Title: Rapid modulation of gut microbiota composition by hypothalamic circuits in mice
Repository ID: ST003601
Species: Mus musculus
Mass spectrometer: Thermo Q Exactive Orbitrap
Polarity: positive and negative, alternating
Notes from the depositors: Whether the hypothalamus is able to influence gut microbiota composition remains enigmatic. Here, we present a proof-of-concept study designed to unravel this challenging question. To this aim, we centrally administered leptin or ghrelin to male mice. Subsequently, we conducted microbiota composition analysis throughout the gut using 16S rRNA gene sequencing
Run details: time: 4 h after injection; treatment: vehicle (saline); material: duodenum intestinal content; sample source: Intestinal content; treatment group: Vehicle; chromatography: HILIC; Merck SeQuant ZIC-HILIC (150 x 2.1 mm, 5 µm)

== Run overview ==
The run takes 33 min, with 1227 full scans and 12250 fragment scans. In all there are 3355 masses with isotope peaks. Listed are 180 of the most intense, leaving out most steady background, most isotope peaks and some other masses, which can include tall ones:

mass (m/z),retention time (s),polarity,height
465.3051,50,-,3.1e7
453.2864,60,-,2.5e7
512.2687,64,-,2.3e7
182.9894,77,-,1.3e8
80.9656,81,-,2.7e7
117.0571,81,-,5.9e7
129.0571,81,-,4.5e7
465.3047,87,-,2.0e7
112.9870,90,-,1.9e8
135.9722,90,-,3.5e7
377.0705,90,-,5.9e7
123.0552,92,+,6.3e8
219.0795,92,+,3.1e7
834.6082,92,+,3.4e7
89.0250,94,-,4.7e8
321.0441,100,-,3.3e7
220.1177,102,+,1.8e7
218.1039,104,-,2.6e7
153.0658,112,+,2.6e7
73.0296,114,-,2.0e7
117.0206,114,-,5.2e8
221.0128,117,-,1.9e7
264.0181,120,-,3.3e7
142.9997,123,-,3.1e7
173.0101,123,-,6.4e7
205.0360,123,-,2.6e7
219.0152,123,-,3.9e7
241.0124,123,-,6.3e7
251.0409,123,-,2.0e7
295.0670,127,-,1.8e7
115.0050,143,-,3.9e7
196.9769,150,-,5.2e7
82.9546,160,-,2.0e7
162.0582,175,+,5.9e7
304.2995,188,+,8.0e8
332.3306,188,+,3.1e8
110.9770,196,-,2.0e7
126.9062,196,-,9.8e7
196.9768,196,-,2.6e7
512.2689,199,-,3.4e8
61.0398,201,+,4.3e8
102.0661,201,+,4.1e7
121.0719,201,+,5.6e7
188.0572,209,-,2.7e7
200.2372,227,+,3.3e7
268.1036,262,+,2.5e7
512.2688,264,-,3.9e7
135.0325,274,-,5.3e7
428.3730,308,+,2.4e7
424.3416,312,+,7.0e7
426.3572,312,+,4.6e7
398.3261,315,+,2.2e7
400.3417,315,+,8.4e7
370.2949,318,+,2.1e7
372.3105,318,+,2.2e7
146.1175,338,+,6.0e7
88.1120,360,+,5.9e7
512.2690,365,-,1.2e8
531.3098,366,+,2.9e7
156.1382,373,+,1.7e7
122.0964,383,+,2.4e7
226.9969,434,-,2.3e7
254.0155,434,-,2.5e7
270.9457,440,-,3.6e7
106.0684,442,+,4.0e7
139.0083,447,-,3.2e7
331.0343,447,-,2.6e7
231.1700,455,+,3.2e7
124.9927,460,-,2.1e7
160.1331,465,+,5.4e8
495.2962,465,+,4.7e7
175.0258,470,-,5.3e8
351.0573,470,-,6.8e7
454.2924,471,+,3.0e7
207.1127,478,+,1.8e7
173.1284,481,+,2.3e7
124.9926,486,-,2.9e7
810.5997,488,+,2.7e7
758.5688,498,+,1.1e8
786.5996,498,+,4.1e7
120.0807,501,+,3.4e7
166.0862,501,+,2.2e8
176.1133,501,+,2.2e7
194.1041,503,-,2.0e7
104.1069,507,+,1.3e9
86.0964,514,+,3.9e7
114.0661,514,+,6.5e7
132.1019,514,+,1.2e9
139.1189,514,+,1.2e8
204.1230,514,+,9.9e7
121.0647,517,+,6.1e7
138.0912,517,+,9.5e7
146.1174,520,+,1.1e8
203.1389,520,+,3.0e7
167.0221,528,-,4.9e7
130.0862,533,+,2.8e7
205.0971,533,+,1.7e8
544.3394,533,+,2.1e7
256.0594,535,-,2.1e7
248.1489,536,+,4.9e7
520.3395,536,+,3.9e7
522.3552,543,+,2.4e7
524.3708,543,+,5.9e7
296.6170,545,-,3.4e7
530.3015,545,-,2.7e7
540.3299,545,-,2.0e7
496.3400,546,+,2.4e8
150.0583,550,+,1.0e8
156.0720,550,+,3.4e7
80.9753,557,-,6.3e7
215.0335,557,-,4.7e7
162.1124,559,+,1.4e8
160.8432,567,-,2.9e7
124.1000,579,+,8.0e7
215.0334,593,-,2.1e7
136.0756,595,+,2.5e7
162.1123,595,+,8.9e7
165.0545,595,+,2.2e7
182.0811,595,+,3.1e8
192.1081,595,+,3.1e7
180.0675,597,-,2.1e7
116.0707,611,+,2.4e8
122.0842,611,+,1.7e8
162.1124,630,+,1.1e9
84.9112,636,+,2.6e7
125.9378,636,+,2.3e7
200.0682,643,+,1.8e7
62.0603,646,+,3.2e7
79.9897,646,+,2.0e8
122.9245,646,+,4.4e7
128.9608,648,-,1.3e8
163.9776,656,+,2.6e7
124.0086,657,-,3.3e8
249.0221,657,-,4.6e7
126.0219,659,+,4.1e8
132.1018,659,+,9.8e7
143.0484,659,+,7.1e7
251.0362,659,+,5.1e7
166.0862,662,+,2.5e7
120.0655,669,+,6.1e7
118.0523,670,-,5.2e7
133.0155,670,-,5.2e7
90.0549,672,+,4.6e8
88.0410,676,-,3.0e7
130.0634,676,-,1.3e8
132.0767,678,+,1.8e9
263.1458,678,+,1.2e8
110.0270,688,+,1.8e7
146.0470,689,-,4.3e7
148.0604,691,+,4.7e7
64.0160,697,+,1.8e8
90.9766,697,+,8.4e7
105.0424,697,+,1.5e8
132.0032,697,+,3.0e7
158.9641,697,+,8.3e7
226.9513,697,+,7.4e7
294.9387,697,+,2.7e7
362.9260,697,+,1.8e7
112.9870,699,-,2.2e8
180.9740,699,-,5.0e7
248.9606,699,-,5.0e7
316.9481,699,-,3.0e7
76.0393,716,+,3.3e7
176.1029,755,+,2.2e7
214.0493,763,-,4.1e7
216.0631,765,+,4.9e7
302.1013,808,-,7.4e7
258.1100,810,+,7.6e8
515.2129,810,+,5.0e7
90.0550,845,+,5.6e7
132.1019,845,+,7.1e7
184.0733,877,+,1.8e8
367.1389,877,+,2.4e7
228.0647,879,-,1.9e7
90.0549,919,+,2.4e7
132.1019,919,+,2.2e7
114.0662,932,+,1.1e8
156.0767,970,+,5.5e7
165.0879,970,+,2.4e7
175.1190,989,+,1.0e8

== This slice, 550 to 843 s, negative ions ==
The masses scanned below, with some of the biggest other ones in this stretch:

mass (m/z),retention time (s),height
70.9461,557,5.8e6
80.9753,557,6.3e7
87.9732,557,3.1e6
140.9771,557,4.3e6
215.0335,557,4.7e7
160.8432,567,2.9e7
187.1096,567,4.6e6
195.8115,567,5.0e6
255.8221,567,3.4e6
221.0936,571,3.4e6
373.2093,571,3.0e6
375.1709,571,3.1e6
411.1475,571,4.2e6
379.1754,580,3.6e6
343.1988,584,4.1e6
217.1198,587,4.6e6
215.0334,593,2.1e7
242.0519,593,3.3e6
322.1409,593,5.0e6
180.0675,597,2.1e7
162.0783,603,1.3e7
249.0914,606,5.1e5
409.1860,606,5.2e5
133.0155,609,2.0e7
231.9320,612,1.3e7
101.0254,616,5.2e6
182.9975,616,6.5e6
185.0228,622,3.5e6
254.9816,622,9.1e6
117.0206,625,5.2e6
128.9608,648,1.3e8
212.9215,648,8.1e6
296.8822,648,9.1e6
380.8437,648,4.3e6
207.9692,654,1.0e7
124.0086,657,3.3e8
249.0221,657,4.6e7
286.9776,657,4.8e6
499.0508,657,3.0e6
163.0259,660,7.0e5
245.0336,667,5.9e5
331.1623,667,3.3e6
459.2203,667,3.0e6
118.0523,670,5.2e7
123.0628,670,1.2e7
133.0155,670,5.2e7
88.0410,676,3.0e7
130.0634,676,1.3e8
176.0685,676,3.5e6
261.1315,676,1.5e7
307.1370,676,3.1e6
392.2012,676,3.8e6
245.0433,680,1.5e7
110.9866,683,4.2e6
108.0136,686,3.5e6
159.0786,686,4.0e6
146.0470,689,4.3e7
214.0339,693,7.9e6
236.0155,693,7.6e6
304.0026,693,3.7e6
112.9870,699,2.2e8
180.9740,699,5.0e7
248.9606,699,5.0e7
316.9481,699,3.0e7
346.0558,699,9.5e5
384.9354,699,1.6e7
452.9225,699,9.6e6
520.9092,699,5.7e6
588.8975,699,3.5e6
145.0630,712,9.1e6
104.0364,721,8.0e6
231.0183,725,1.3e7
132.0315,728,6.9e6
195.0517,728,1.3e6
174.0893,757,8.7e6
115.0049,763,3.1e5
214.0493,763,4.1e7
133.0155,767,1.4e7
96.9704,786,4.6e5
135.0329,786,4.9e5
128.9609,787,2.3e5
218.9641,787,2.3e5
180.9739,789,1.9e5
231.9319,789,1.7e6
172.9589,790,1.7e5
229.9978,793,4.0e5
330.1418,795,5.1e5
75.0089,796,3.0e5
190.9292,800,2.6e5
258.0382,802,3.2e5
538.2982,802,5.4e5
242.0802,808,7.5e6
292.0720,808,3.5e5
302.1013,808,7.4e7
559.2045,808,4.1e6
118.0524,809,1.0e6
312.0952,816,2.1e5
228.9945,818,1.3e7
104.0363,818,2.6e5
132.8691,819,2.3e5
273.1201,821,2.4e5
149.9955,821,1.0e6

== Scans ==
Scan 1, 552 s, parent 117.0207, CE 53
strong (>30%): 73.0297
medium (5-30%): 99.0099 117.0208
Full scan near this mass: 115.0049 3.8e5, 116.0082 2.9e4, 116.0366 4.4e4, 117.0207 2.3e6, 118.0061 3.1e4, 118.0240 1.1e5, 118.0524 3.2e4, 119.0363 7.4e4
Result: Ion formula C5HN4-; adduct and structure open. This ion alone may not settle the call.

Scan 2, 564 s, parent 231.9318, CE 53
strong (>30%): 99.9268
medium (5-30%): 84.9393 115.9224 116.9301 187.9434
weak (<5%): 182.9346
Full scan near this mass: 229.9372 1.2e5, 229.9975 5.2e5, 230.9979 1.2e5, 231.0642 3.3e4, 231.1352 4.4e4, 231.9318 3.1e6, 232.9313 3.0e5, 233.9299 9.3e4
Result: Reads as inorganic or metal-containing ion. Estimated probability 0.80.

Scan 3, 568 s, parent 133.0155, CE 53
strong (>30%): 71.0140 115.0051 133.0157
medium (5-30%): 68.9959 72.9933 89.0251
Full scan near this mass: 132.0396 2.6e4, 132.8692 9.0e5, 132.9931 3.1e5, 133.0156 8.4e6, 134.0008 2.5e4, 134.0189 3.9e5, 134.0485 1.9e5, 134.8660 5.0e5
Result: Tentative composition C5HN4O-. A better scan would help confirm this.

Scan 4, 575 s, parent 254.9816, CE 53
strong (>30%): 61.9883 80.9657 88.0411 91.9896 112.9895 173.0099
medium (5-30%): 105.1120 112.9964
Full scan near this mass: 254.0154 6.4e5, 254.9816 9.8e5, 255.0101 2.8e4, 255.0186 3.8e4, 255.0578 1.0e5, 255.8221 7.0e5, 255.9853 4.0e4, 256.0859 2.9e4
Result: Tentative composition C6H7O9S-. A better scan would help confirm this.

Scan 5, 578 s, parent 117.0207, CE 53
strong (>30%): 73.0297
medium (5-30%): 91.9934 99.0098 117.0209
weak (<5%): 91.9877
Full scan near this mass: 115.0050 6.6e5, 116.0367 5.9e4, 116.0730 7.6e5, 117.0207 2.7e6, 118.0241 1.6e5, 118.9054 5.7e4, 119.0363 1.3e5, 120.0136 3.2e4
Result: Tentative composition C5HN4-. This ion alone may not settle the call.

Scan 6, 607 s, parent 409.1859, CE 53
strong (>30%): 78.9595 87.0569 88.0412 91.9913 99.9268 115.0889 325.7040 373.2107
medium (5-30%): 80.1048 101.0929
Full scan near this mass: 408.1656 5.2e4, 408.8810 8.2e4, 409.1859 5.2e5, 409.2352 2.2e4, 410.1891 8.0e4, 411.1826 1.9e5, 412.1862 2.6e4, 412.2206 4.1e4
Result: Mass differences fit HCl to 373.2107. By mass alone: 87.0569 C3H7N2O-. No formula scored well. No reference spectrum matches.

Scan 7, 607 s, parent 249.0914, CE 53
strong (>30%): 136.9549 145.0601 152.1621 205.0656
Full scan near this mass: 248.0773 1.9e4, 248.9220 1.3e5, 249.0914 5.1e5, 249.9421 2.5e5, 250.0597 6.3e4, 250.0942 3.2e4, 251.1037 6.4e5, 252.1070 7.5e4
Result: [M-H]- of C9H18N2O4S; a weak lead is Thr-Met, CSCCC(NC(=O)C(N)C(C)O)C(=O)O or something close to it. Some main peaks are unassigned, so the spectrum may be mixed.

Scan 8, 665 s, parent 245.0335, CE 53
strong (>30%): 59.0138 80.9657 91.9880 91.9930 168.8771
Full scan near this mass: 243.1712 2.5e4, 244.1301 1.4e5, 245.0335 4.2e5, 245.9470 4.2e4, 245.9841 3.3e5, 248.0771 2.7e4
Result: Reads as inorganic or metal-containing ion. Estimated probability 0.65.

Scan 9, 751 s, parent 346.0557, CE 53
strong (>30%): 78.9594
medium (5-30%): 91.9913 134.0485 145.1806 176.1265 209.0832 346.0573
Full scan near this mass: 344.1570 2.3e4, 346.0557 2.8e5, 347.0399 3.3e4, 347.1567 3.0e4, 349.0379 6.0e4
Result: Ion formula C10H13N5O7P-; adduct and structure open. Estimated probability 1.00.
Fragment ions:
346.0573: C10H13N5O7P- (precursor)
78.9594: O3P-

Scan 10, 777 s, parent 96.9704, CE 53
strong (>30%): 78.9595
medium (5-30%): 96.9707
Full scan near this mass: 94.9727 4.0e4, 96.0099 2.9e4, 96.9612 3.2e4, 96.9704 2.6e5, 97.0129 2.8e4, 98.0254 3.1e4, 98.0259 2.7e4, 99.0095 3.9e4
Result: Tentative composition CH2ClO3-. Estimated probability 0.59.
Fragment ions:
96.9707: CH2ClO3- (precursor)
78.9595: CClO2- (loss of H2O)

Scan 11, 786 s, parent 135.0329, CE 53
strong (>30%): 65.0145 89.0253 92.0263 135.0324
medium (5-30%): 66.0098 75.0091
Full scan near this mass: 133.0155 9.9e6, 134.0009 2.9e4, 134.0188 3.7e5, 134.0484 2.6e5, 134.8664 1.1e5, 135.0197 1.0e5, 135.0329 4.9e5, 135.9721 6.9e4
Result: Mass differences fit HNCO to 92.0263. No formula scored well. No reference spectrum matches.

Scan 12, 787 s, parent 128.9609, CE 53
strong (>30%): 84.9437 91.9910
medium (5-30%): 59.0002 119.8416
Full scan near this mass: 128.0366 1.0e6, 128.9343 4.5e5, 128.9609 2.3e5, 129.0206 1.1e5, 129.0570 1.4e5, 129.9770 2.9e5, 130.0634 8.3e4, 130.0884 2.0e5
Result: Reads as inorganic or metal-containing ion. Estimated probability 0.80. The spectrum may be mixed.

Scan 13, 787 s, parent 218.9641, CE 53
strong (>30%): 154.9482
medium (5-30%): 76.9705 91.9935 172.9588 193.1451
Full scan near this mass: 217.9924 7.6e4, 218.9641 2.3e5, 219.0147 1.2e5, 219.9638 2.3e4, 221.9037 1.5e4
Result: Tentative composition C3H7O7S2-. Estimated probability 0.79.
Fragment ions:
172.9588: C2H5O5S2- (loss of CH2O2)
154.9482: C2H3O4S2- (loss of CH2O2 + H2O)
76.9705: CHO2S-

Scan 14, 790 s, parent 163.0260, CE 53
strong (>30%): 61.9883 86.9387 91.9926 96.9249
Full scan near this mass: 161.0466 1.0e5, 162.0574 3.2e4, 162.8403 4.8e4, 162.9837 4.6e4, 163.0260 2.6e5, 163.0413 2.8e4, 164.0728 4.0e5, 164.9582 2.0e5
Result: Tentative composition C6H3N4O2-. Some main peaks are unassigned, so the spectrum may be mixed.

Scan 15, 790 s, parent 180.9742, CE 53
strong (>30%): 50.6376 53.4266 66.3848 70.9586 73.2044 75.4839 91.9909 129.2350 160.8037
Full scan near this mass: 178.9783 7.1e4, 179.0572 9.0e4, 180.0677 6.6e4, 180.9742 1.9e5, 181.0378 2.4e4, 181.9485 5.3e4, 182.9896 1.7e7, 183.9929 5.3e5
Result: Reads as inorganic or metal-containing ion. A better scan would help confirm this. Estimated probability 0.72.

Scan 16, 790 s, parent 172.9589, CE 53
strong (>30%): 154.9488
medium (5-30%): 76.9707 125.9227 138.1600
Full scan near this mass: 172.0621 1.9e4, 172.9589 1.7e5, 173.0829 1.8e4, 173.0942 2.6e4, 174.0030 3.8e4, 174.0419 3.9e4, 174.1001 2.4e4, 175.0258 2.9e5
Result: Reads as inorganic or metal-containing ion. Estimated probability 0.65.

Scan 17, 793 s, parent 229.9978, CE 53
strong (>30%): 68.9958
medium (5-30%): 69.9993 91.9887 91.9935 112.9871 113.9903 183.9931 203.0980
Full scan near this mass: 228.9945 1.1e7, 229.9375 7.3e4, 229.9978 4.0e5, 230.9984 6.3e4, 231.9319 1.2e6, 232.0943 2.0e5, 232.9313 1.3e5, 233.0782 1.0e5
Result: Tentative composition C4H3F6O4-. What was isolated is the M+1 isotope of that ion. Estimated probability 0.57.

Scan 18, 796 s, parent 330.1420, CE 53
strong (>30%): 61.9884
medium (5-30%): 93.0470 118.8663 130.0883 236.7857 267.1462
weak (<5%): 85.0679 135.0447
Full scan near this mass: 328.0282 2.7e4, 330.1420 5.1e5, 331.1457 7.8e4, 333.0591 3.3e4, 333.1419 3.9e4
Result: No formula scored well. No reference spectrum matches.

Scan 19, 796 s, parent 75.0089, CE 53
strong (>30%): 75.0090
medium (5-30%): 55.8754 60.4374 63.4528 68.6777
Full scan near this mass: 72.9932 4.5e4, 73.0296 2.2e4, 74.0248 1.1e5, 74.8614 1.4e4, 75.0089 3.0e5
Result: Tentative composition C2H3O3-. May be an in-source fragment.

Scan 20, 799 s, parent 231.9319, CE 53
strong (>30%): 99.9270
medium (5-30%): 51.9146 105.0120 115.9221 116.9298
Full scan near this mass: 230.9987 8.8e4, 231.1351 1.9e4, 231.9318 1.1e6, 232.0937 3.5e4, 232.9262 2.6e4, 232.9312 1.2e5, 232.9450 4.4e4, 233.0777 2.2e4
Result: Reads as inorganic or metal-containing ion. Estimated probability 0.65.

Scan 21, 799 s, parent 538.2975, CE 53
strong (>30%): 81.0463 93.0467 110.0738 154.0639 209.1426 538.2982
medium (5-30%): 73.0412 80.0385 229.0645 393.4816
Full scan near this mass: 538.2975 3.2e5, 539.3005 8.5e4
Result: By mass alone: 81.0463 C4H5N2-, 73.0412 C2H5N2O-. No formula scored well. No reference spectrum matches.

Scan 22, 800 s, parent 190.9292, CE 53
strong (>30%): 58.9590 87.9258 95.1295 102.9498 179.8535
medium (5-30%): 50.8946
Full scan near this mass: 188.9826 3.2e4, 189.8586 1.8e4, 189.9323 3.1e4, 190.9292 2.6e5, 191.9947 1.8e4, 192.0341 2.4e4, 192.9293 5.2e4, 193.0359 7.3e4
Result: Reads as inorganic or metal-containing ion. A better scan would help confirm this. Estimated probability 0.78.

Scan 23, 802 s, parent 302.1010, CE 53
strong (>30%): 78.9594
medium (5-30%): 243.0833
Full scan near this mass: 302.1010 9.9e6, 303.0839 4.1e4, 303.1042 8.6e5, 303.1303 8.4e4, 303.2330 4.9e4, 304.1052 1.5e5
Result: C9H21NO8P-; most likely C7H18NO6P as [M+CH3COO]-. No structure assigned. This ion alone may not settle the call. Estimated probability 0.93.
Fragment ions:
78.9594: O3P-

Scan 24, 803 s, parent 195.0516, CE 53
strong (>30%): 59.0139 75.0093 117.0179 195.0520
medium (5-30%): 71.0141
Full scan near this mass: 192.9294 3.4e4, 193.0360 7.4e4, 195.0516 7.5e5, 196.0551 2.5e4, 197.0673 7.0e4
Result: Likely Gluconic acid, O=C(O)C(O)C(O)C(O)C(O)CO or a close isomer (C6H12O7, [M-H]-). A better scan would help confirm this. Estimated probability 0.77.
Fragment ions:
195.0520: C6H11O7- (precursor)
75.0093: C2H3O3-
71.0141: C3H3O2-
59.0139: C2H3O2-

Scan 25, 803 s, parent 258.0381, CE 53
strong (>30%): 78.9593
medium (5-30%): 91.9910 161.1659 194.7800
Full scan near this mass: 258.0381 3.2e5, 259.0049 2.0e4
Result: C6H13NO8P-; most likely C6H14NO8P as [M-H]-. No structure assigned. Estimated probability 0.83.
Structure candidates for C6H14NO8P [M-H]-, most likely first:
Glucosamine-1P, NC1C(OP(=O)(O)O)OC(CO)C(O)C1O 34%
1-amino-1-deoxy-scyllo-inositol 4-phosphate, NC1C(O)C(O)C(OP(=O)(O)O)C(O)C1O 3%
none of these 63%
Fragment ions:
78.9593: O3P-

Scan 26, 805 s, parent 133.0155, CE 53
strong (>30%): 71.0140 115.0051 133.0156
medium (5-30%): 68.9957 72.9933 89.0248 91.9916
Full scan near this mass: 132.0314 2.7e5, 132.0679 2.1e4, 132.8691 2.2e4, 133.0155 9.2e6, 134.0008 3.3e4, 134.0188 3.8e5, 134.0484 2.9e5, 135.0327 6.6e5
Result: Tentative composition C5HN4O-. A better scan would help confirm this.

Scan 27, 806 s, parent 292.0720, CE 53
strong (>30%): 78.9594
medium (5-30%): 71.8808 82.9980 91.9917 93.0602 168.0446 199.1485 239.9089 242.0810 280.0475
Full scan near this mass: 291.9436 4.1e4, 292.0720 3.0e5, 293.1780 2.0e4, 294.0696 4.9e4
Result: Likely Glycero-3-phosphocholine, C[N+](C)(C)CCOP(=O)([O-])OCC(O)CO (C8H20NO6P, [M+Cl]-). Estimated probability 0.84.
Structure candidates for C8H20NO6P [M+Cl]-, most likely first:
Glycero-3-phosphocholine, C[N+](C)(C)CCOP(=O)([O-])OCC(O)CO 84%
none of these 16%

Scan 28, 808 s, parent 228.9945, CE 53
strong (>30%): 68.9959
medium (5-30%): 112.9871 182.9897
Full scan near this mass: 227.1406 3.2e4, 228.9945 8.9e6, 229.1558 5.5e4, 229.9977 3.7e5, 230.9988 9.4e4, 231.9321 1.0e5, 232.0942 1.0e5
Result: Tentative composition C4H3F6O4-. Estimated probability 0.84.
Fragment ions:
182.9897: C3HF6O2- (loss of CH2O2)
68.9959: CF3-

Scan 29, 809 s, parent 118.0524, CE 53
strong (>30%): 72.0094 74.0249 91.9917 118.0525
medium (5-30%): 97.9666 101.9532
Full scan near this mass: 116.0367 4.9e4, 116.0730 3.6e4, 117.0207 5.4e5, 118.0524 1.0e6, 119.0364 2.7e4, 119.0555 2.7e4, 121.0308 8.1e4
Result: By mass alone: 74.0249 C2H4NO2-, 72.0094 C2H2NO2-. No formula scored well. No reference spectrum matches.

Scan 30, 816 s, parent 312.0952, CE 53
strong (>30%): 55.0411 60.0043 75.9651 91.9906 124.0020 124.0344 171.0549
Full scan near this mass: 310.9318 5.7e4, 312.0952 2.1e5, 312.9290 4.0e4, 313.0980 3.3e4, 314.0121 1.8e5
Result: Tentative composition C11H14N5O6-. A better scan would help confirm this.

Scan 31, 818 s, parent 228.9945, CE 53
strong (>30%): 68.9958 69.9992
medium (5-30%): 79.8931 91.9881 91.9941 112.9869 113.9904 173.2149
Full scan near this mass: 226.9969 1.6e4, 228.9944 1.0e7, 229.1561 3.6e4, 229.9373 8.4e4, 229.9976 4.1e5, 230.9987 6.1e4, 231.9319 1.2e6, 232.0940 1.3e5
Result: Tentative composition C4H3F6O4-. A better scan would help confirm this.

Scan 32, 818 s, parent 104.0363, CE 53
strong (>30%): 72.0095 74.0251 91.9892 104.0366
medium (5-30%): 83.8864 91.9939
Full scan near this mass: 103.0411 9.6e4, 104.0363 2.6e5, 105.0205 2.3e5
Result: Mass differences fit CH2O to 74.0251, CH4O to 72.0095. By mass alone: 74.0251 C2H4NO2-, 72.0095 C2H2NO2-. No formula scored well. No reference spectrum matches.

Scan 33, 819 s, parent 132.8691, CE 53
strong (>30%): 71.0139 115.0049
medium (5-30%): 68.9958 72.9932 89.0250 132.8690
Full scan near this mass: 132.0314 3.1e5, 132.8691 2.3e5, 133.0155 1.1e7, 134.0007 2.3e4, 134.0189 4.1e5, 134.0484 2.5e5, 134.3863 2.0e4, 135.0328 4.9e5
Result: No formula scored well. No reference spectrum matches. The spectrum may be mixed.

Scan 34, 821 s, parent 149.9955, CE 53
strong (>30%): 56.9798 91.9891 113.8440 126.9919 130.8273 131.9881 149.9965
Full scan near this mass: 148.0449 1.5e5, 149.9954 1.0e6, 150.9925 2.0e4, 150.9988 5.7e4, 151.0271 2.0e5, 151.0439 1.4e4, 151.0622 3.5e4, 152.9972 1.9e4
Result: Reads as inorganic or metal-containing ion. Estimated probability 0.65.

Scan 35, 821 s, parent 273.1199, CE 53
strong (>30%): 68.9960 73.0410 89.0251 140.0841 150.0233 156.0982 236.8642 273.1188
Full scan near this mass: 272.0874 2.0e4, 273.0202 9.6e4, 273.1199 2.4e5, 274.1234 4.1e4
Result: Tentative composition C10H17N4O5-. Estimated probability 0.60.
Structure candidates for C10H18N4O5 [M-H]-, most likely first:
Gly-Gln-Ala, CC(NC(=O)C(CCC(N)=O)NC(=O)CN)C(=O)O 9%
H-Gln-Gln-OH, NC(=O)CCC(N)C(=O)NC(CCC(N)=O)C(=O)O 5%
none of these 86%
Fragment ions:
273.1188: C10H17N4O5- (precursor)
89.0251: C3H5O3-
73.0410: C2H5N2O-

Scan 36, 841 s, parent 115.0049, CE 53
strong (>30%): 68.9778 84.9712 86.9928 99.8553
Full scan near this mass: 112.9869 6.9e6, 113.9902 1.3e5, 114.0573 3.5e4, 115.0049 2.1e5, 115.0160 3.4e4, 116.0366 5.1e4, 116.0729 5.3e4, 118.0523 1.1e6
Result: Reads as inorganic or metal-containing ion. Estimated probability 0.65.

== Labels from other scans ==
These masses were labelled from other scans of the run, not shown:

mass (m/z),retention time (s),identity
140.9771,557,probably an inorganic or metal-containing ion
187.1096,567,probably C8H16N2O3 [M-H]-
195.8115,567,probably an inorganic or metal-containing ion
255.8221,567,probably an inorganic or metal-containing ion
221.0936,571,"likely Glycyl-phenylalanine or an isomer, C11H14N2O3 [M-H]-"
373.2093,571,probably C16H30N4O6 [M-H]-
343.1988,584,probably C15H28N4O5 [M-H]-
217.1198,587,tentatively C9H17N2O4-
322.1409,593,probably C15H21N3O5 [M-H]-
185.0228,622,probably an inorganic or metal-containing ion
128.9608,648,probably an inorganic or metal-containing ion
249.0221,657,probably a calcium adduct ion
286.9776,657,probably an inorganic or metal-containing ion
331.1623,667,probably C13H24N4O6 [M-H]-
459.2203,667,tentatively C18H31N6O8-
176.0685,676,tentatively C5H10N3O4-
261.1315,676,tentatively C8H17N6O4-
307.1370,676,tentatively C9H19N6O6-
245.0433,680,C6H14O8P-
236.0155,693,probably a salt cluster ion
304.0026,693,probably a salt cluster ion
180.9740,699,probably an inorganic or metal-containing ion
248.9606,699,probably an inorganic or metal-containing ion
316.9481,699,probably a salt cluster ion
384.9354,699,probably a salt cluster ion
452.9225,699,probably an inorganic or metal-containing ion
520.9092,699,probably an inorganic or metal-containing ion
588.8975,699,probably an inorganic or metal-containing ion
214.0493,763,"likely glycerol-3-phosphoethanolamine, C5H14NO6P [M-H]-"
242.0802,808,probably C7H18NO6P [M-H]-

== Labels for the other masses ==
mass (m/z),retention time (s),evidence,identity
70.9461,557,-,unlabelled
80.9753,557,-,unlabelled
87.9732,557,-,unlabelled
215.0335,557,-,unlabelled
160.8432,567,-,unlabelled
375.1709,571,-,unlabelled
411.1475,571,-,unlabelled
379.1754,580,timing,probably [M+Cl]- of the molecule that gives 343.1988 (C15H28N4O5)
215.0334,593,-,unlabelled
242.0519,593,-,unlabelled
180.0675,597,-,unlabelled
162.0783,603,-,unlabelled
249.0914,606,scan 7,"tentatively Thr-Met or an isomer, C9H18N2O4S [M-H]- (the spectrum may be mixed)"
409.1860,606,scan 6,unlabelled
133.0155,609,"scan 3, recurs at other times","tentatively C5HN4O- (perhaps background, or a peak's tail)"
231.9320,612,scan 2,probably an inorganic or metal-containing ion
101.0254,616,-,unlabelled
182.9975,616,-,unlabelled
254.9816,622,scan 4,tentatively C6H7O9S-
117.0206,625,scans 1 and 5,probably C5HN4-
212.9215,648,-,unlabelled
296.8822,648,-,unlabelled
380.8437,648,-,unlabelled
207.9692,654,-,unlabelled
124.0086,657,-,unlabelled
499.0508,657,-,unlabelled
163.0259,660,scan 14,tentatively C6H3N4O2- (the spectrum may be mixed)
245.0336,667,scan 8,probably an inorganic or metal-containing ion
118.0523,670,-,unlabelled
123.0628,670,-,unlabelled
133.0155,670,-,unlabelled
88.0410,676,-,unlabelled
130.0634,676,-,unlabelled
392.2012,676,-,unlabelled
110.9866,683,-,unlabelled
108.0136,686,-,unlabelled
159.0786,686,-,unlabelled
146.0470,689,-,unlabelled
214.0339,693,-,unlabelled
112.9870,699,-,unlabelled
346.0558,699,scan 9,C10H13N5O7P-
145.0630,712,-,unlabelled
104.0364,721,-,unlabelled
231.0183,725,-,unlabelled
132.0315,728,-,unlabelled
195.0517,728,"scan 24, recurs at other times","likely Gluconic acid or an isomer, C6H12O7 [M-H]- (perhaps background, or a peak's tail)"
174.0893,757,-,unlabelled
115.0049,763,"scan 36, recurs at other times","probably an inorganic or metal-containing ion (perhaps background, or a peak's tail)"
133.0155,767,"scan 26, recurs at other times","tentatively C5HN4O- (perhaps background, or a peak's tail)"
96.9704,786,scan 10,tentatively CH2ClO3-
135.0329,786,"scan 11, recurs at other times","unlabelled (perhaps background, or a peak's tail)"
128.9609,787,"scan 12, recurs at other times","probably an inorganic or metal-containing ion (perhaps background, or a peak's tail)"
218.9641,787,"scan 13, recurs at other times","tentatively C3H7O7S2- (perhaps background, or a peak's tail)"
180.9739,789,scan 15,probably an inorganic or metal-containing ion
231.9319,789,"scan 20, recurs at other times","probably an inorganic or metal-containing ion (perhaps background, or a peak's tail)"
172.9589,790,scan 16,probably an inorganic or metal-containing ion
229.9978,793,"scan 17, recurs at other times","perhaps an isotope peak of C4H3F6O4- (perhaps background, or a peak's tail)"
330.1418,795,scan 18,unlabelled
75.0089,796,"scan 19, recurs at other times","tentatively C2H3O3- (perhaps background, or a peak's tail)"
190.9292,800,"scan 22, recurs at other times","probably an inorganic or metal-containing ion (perhaps background, or a peak's tail)"
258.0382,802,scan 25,probably C6H14NO8P [M-H]-
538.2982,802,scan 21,unlabelled
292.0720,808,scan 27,"likely Glycero-3-phosphocholine, C8H20NO6P [M+Cl]-"
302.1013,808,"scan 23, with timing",probably [M+HCOO]- of the molecule that gives 292.0720 (likely Glycero-3-phosphocholine)
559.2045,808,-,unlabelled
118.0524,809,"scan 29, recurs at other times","unlabelled (perhaps background, or a peak's tail)"
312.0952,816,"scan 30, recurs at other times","tentatively C11H14N5O6- (perhaps background, or a peak's tail)"
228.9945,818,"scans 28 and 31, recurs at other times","tentatively C4H3F6O4- (perhaps background, or a peak's tail)"
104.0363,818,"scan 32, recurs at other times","unlabelled (perhaps background, or a peak's tail)"
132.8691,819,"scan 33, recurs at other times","unlabelled (perhaps background, or a peak's tail)"
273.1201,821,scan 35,tentatively C10H17N4O5-
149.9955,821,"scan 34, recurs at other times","probably an inorganic or metal-containing ion (perhaps background, or a peak's tail)"

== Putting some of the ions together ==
- At 584 s, 2 masses probably come from one molecule, C15H28N4O5: 343.1988 [M-H]- and 379.1754 [M+Cl]-.
- At 808 s, 2 masses probably come from one molecule, likely Glycero-3-phosphocholine (C8H20NO6P): 292.0720 [M+Cl]- and 302.1013 [M+HCOO]-.